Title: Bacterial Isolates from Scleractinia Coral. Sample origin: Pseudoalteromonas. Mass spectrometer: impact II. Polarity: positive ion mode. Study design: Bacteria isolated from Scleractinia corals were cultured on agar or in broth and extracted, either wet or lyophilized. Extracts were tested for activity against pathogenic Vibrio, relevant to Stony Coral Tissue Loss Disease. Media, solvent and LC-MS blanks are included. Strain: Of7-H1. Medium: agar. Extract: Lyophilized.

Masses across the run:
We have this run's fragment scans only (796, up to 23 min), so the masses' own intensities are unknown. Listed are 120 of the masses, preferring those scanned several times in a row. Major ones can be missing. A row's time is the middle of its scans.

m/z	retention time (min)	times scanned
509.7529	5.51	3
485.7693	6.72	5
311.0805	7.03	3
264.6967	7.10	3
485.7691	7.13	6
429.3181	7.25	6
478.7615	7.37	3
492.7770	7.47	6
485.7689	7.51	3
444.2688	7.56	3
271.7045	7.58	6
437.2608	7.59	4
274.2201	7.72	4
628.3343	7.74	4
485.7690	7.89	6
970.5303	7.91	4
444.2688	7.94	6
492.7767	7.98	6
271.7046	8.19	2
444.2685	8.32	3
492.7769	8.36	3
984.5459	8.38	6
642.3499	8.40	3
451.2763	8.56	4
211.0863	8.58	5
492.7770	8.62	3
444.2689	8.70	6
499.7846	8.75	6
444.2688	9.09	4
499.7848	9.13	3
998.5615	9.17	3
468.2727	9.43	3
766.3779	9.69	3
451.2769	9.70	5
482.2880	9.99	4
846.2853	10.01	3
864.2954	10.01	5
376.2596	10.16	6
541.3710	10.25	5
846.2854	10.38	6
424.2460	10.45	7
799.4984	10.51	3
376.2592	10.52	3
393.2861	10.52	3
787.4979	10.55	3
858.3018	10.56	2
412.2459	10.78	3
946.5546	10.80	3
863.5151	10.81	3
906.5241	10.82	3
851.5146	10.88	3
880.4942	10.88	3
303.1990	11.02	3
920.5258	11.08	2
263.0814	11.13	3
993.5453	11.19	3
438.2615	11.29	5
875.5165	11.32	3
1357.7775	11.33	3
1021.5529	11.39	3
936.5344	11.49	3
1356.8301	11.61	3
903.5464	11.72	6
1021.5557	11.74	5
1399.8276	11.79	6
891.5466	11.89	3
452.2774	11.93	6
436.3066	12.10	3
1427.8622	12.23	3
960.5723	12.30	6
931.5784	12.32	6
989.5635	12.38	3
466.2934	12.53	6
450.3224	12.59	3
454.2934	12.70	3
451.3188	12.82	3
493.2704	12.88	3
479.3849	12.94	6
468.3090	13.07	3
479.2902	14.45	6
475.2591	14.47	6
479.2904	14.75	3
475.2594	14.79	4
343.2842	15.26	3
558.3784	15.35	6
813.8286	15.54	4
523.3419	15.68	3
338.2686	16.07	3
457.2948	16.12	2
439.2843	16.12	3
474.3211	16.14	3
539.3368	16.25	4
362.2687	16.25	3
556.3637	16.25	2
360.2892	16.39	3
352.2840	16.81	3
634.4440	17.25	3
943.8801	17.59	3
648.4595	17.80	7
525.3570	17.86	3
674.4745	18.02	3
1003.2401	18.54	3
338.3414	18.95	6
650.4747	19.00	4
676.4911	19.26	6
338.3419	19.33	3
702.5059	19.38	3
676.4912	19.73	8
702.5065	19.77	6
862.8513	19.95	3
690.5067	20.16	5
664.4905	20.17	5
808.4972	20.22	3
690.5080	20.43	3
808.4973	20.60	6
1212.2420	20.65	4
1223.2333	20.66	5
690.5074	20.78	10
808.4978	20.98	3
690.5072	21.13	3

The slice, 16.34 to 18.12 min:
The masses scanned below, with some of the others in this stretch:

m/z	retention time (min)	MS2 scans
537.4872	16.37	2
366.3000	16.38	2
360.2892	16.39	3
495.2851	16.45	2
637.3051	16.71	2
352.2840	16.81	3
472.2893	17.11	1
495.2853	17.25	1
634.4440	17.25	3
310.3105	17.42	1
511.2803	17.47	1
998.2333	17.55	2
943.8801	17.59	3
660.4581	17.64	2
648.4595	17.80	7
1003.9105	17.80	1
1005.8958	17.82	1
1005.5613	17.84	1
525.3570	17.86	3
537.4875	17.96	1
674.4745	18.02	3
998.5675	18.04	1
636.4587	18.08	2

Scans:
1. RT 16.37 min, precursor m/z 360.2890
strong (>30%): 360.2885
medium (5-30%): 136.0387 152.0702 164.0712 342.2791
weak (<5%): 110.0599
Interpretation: The ion is C23H38NO2+. Confidence 0.99.
Peak formulas, by exact mass: 110.0599 = C6H8NO+ | 136.0387 = C7H6NO2+ | 152.0702 = C8H10NO2+ | 164.0712 = C9H10NO2+ | 342.2791 = C23H36NO+ (H2O lost) | 360.2885 = precursor

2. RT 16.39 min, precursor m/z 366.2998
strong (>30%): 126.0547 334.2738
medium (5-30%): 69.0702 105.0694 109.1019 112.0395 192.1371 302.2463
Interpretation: Ion C22H40NO3+, likely [M+H]+ of C22H39NO3; structure open. Confidence 0.91.
Peak formulas, by exact mass: 69.0702 = C5H9+ | 105.0694 = C8H9+ | 109.1019 = C8H13+ | 112.0395 = C5H6NO2+ | 126.0547 = C6H8NO2+ | 192.1371 = C12H18NO+ | 302.2463 = C20H32NO+ | 334.2738 = C21H36NO2+ (CH4O lost)

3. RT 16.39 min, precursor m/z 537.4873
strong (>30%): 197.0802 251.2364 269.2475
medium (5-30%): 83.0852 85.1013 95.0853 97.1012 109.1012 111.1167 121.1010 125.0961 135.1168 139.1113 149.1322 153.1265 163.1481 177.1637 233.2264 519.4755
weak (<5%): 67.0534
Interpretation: The ion is C34H65O4+. Confidence 1.00. Class: Fatty Acyls.
Peak formulas, by exact mass: 83.0852 = C6H11+ | 85.1013 = C6H13+ | 95.0853 = C7H11+ | 97.1012 = C7H13+ | 109.1012 = C8H13+ | 111.1167 = C8H15+ | 121.1010 = C9H13+ | 125.0961 = C8H13O+ | 135.1168 = C10H15+ | 139.1113 = C9H15O+ | 149.1322 = C11H17+ | 153.1265 = C10H17O+ | 163.1481 = C12H19+ | 177.1637 = C13H21+ | 233.2264 = C17H29+ | 251.2364 = C17H31O+ | 269.2475 = C17H33O2+ | 519.4755 = C34H63O3+ (H2O lost)

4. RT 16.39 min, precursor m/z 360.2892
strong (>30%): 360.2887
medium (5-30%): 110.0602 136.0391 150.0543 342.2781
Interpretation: Ion C23H38NO2+, likely [M+H]+ of C23H37NO2; structure open. Confidence 0.72.
Peak formulas, by exact mass: 110.0602 = C6H8NO+ | 136.0391 = C7H6NO2+ | 150.0543 = C8H8NO2+ | 342.2781 = C23H36NO+ (H2O lost) | 360.2887 = precursor

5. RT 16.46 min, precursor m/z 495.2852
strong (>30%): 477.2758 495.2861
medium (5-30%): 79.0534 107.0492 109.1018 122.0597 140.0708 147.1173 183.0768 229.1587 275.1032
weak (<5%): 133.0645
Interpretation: Ion C29H39N2O5+, likely [M+H]+ of C29H38N2O5; structure open. Confidence 0.84.
Ranked candidates for C29H38N2O5 [M+H]+: Ikarugamycin epoxide, CCC1C(C)CC2C3CC4C=CC(O)=C5C(=O)NC(CCCNC(=O)C=CCC4C3C3OC3C12)C5=O 0.10 | Xanthobaccin C, CCC1CC2CC3C4CC=CC(=O)NCCCC5NC(=O)C(=C5O)C(=O)C=CC4CC(=O)C3C2C1C 0.10 | other 0.80
Peak formulas, by exact mass: 79.0534 = C6H7+ | 107.0492 = C7H7O+ | 109.1018 = C8H13+ | 122.0597 = C7H8NO+ | 133.0645 = C9H9O+ | 140.0708 = C7H10NO2+ | 147.1173 = C11H15+ | 183.0768 = C8H11N2O3+ | 229.1587 = C16H21O+ | 275.1032 = C14H15N2O4+ | 477.2758 = C29H37N2O4+ (H2O lost) | 495.2861 = precursor

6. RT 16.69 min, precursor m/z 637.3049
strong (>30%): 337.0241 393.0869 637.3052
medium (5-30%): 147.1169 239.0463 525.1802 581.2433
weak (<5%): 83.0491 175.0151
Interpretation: [M+H]+ of C33H50O8P2; best candidate, uncertain: CC(C)(C)c1ccc(OP2(=O)OCC3(CO2)COP(=O)(Oc2ccc(C(C)(C)C)cc2C(C)(C)C)OC3)c(C(C)(C)C)c1. Confidence 0.63.
Ranked candidates for C33H50O8P2 [M+H]+: CC(C)(C)c1ccc(OP2(=O)OCC3(CO2)COP(=O)(Oc2ccc(C(C)(C)C)cc2C(C)(C)C)OC3)c(C(C)(C)C)c1 0.63 | other 0.37
Peak formulas, by exact mass: 83.0491 = C5H7O+ | 147.1169 = C11H15+ | 175.0151 = C6H8O4P+ | 239.0463 = C11H12O4P+ | 393.0869 = C15H23O8P2+ | 525.1802 = C25H35O8P2+ | 581.2433 = C29H43O8P2+ (C4H8 lost) | 637.3052 = precursor

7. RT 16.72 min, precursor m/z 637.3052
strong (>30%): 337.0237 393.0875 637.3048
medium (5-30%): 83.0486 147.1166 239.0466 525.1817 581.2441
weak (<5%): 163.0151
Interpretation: [M+H]+ of C33H50O8P2; best candidate, uncertain: CC(C)(C)c1ccc(OP2(=O)OCC3(CO2)COP(=O)(Oc2ccc(C(C)(C)C)cc2C(C)(C)C)OC3)c(C(C)(C)C)c1. Confidence 0.63.
Ranked candidates for C33H50O8P2 [M+H]+: CC(C)(C)c1ccc(OP2(=O)OCC3(CO2)COP(=O)(Oc2ccc(C(C)(C)C)cc2C(C)(C)C)OC3)c(C(C)(C)C)c1 0.63 | other 0.37
Peak formulas, by exact mass: 83.0486 = C5H7O+ | 147.1166 = C11H15+ | 163.0151 = C5H8O4P+ | 239.0466 = C11H12O4P+ | 393.0875 = C15H23O8P2+ | 525.1817 = C25H35O8P2+ | 581.2441 = C29H43O8P2+ (C4H8 lost) | 637.3048 = precursor

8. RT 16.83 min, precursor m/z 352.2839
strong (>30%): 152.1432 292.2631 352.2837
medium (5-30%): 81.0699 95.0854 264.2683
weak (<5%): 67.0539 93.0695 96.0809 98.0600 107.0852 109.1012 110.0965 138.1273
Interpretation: The ion is C21H38NO3+. Confidence 1.00.
Peak formulas, by exact mass: 81.0699 = C6H9+ | 93.0695 = C7H9+ | 95.0854 = C7H11+ | 98.0600 = C5H8NO+ | 152.1432 = C10H18N+ | 264.2683 = C18H34N+ (C3H4O3 lost) | 292.2631 = C19H34NO+ (C2H4O2 lost) | 352.2837 = precursor

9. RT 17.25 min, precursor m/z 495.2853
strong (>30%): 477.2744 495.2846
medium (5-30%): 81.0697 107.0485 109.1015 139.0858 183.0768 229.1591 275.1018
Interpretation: Ion C29H39N2O5+, likely [M+H]+ of C29H38N2O5; structure open. Confidence 0.83.
Ranked candidates for C29H38N2O5 [M+H]+: Ikarugamycin epoxide, CCC1C(C)CC2C3CC4C=CC(O)=C5C(=O)NC(CCCNC(=O)C=CCC4C3C3OC3C12)C5=O 0.10 | Xanthobaccin C, CCC1CC2CC3C4CC=CC(=O)NCCCC5NC(=O)C(=C5O)C(=O)C=CC4CC(=O)C3C2C1C 0.10 | other 0.80
Peak formulas, by exact mass: 81.0697 = C6H9+ | 107.0485 = C7H7O+ | 109.1015 = C8H13+ | 139.0858 = C7H11N2O+ | 183.0768 = C8H11N2O3+ | 229.1591 = C16H21O+ | 275.1018 = C14H15N2O4+ | 477.2744 = C29H37N2O4+ (H2O lost) | 495.2846 = precursor

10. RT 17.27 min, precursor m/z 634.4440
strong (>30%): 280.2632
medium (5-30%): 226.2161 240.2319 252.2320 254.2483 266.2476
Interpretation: The ion is C33H65NO8P+. Confidence 0.96. Class: Glycerophospholipids.
Peak formulas, by exact mass: 226.2161 = C14H28NO+ | 240.2319 = C15H30NO+ | 252.2320 = C16H30NO+ | 254.2483 = C16H32NO+ | 266.2476 = C17H32NO+ | 280.2632 = C18H34NO+

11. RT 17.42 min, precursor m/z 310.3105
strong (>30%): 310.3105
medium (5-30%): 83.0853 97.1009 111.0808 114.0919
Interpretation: Ion C20H40NO+, likely [M+H]+ of C20H39NO; structure open. Confidence 0.89.
Ranked candidates for C20H39NO [M+H]+: N-[(Z)-octadec-9-enyl]acetamide, CCCCCCCCC=CCCCCCCCCNC(C)=O 0.27 | other 0.73
Peak formulas, by exact mass: 83.0853 = C6H11+ | 97.1009 = C7H13+ | 111.0808 = C7H11O+ | 114.0919 = C6H12NO+ | 310.3105 = precursor

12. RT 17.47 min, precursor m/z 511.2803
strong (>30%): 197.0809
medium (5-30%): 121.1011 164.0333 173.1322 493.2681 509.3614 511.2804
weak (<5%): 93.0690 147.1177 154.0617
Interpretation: Mass differences fit H2O to 493.2681. Tentative formulas, best first: C29H39N2O6+ 0.66. The first would be C29H38N2O6 as [M+H]+. Assuming C29H39N2O6+: assigned ions: 493.2681 C29H37N2O5+, 197.0809 C10H13O4+, 173.1322 C13H17+, 164.0333 C8H6NO3+, 121.1011 C9H13+.

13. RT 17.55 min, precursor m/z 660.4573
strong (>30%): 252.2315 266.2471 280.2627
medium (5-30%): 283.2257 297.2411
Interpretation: The ion is C35H67NO8P+. Confidence 0.99. Class: Glycerophospholipids.
Peak formulas, by exact mass: 252.2315 = C16H30NO+ | 266.2471 = C17H32NO+ | 280.2627 = C18H34NO+ | 283.2257 = C17H31O3+ | 297.2411 = C18H33O3+

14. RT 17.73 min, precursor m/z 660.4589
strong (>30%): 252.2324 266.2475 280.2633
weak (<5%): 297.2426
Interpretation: [M+H]+ of C35H66NO8P; a weak lead is CCCCC=CCCCCCCCC(=O)OCC(O)COP(=O)(O)OCCNC(=O)CCCCCCCC=CCCCCCC or something close to it. Confidence 0.51. Class: Glycerophospholipids.
Peak formulas, by exact mass: 252.2324 = C16H30NO+ | 266.2475 = C17H32NO+ | 280.2633 = C18H34NO+ | 297.2426 = C18H33O3+

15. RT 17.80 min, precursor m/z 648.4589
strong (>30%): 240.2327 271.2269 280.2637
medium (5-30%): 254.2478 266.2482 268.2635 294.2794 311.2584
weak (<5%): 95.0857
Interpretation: Ion C34H67NO8P+, likely [M+H]+ of C34H66NO8P; structure open. Confidence 0.94. Class: Glycerophospholipids.
Ranked candidates for C34H66NO8P [M+H]+: CCCCCCC=CCCCCCCCC(=O)NCCOP(=O)(O)OCC(O)COC(=O)CCCCCCCCCCCC 0.18 | CCCCCCC=CCCCCCCCC(=O)OCC(O)COP(=O)(O)OCCNC(=O)CCCCCCCCCCCC 0.09 | CCCCCC=CCCCCCCCC(=O)OCC(O)COP(=O)(O)OCCNC(=O)CCCCCCCCCCCCC 0.04 | other 0.69
Peak formulas, by exact mass: 240.2327 = C15H30NO+ | 254.2478 = C16H32NO+ | 266.2482 = C17H32NO+ | 268.2635 = C17H34NO+ | 271.2269 = C16H31O3+ | 280.2637 = C18H34NO+ | 294.2794 = C19H36NO+ | 311.2584 = C19H35O3+

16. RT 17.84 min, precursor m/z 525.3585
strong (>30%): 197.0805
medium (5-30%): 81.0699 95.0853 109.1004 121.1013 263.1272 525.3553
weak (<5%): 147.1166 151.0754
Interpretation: Tentative formulas, best first: C33H49O5+ 0.61. The first would be C33H48O5 as [M+H]+. Assuming C33H49O5+: peaks explained: 263.1272 C15H19O4+, 197.0805 C10H13O4+, 147.1166 C11H15+, 121.1013 C9H13+, 109.1004 C8H13+, 95.0853 C7H11+, 81.0699 C6H9+.

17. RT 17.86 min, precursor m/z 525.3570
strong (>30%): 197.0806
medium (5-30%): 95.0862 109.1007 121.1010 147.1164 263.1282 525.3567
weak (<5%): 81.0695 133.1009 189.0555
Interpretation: Tentative formulas, best first: C33H49O5+ 0.73; C26H54O8P+ 0.11. The first would be C33H48O5 as [M+H]+. Assuming C33H49O5+: assigned ions: 263.1282 C15H19O4+, 197.0806 C10H13O4+, 147.1164 C11H15+, 121.1010 C9H13+, 109.1007 C8H13+, 95.0862 C7H11+, 81.0695 C6H9+.

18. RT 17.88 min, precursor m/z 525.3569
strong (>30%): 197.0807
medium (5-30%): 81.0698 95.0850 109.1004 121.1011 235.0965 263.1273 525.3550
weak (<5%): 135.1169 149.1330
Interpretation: Tentative formulas, best first: C33H49O5+ 0.73; C26H54O8P+ 0.11. The first would be C33H48O5 as [M+H]+. Assuming C33H49O5+: fragment formulas: 263.1273 C15H19O4+, 235.0965 C13H15O4+, 197.0807 C10H13O4+, 149.1330 C11H17+, 121.1011 C9H13+, 109.1004 C8H13+, 95.0850 C7H11+, 81.0698 C6H9+.

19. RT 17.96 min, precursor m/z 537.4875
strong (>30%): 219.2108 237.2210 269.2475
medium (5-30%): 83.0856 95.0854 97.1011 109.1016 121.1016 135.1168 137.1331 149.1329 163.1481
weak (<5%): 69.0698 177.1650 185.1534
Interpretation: The ion is C34H65O4+. Confidence 0.99. Class: Fatty Acyls.
Peak formulas, by exact mass: 69.0698 = C5H9+ | 83.0856 = C6H11+ | 95.0854 = C7H11+ | 97.1011 = C7H13+ | 109.1016 = C8H13+ | 121.1016 = C9H13+ | 135.1168 = C10H15+ | 137.1331 = C10H17+ | 149.1329 = C11H17+ | 163.1481 = C12H19+ | 219.2108 = C16H27+ | 237.2210 = C16H29O+ | 269.2475 = C17H33O2+

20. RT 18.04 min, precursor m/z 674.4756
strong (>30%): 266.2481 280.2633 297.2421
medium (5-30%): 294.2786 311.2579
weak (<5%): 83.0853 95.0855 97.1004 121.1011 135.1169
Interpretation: The ion is C36H69NO8P+. Confidence 0.97. Class: Glycerophospholipids.
Peak formulas, by exact mass: 266.2481 = C17H32NO+ | 280.2633 = C18H34NO+ | 294.2786 = C19H36NO+ | 297.2421 = C18H33O3+ | 311.2579 = C19H35O3+

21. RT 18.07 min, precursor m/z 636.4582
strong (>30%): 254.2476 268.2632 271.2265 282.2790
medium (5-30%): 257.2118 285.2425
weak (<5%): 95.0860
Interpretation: The ion is C33H67NO8P+. Confidence 0.98. Class: Glycerophospholipids.
Peak formulas, by exact mass: 254.2476 = C16H32NO+ | 257.2118 = C15H29O3+ | 268.2632 = C17H34NO+ | 271.2265 = C16H31O3+ | 282.2790 = C18H36NO+ | 285.2425 = C17H33O3+

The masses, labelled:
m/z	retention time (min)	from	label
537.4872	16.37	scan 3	C34H65O4+
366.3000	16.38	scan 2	probably C22H39NO3 [M+H]+
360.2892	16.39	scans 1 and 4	probably C23H37NO2 [M+H]+
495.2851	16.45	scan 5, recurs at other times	probably C29H38N2O5 [M+H]+ (perhaps background, or a peak's tail)
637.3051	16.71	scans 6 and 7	tentatively CC(C)(C)c1ccc(OP2(=O)OCC3(CO2)COP(=O)(Oc2ccc(C(C)(C)C)cc2C(C)(C)C)OC3)c(C(C)(C)C)c1, C33H50O8P2 [M+H]+, usually a lab contaminant
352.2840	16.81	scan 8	C21H38NO3+
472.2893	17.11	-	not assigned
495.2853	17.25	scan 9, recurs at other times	probably C29H38N2O5 [M+H]+ (perhaps background, or a peak's tail)
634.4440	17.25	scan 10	C33H65NO8P+
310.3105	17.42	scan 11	probably C20H39NO [M+H]+
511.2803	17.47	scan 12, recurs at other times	not assigned (perhaps background, or a peak's tail)
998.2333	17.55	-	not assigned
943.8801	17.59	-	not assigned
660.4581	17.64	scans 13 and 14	tentatively CCCCC=CCCCCCCCC(=O)OCC(O)COP(=O)(O)OCCNC(=O)CCCCCCCC=CCCCCCC or an isomer, C35H66NO8P [M+H]+
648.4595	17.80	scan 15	probably C34H66NO8P [M+H]+
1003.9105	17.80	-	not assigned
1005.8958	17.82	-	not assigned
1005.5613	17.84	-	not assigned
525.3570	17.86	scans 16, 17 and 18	not assigned
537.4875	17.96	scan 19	C34H65O4+
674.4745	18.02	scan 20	C36H69NO8P+
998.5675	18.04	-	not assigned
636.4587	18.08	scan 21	C33H67NO8P+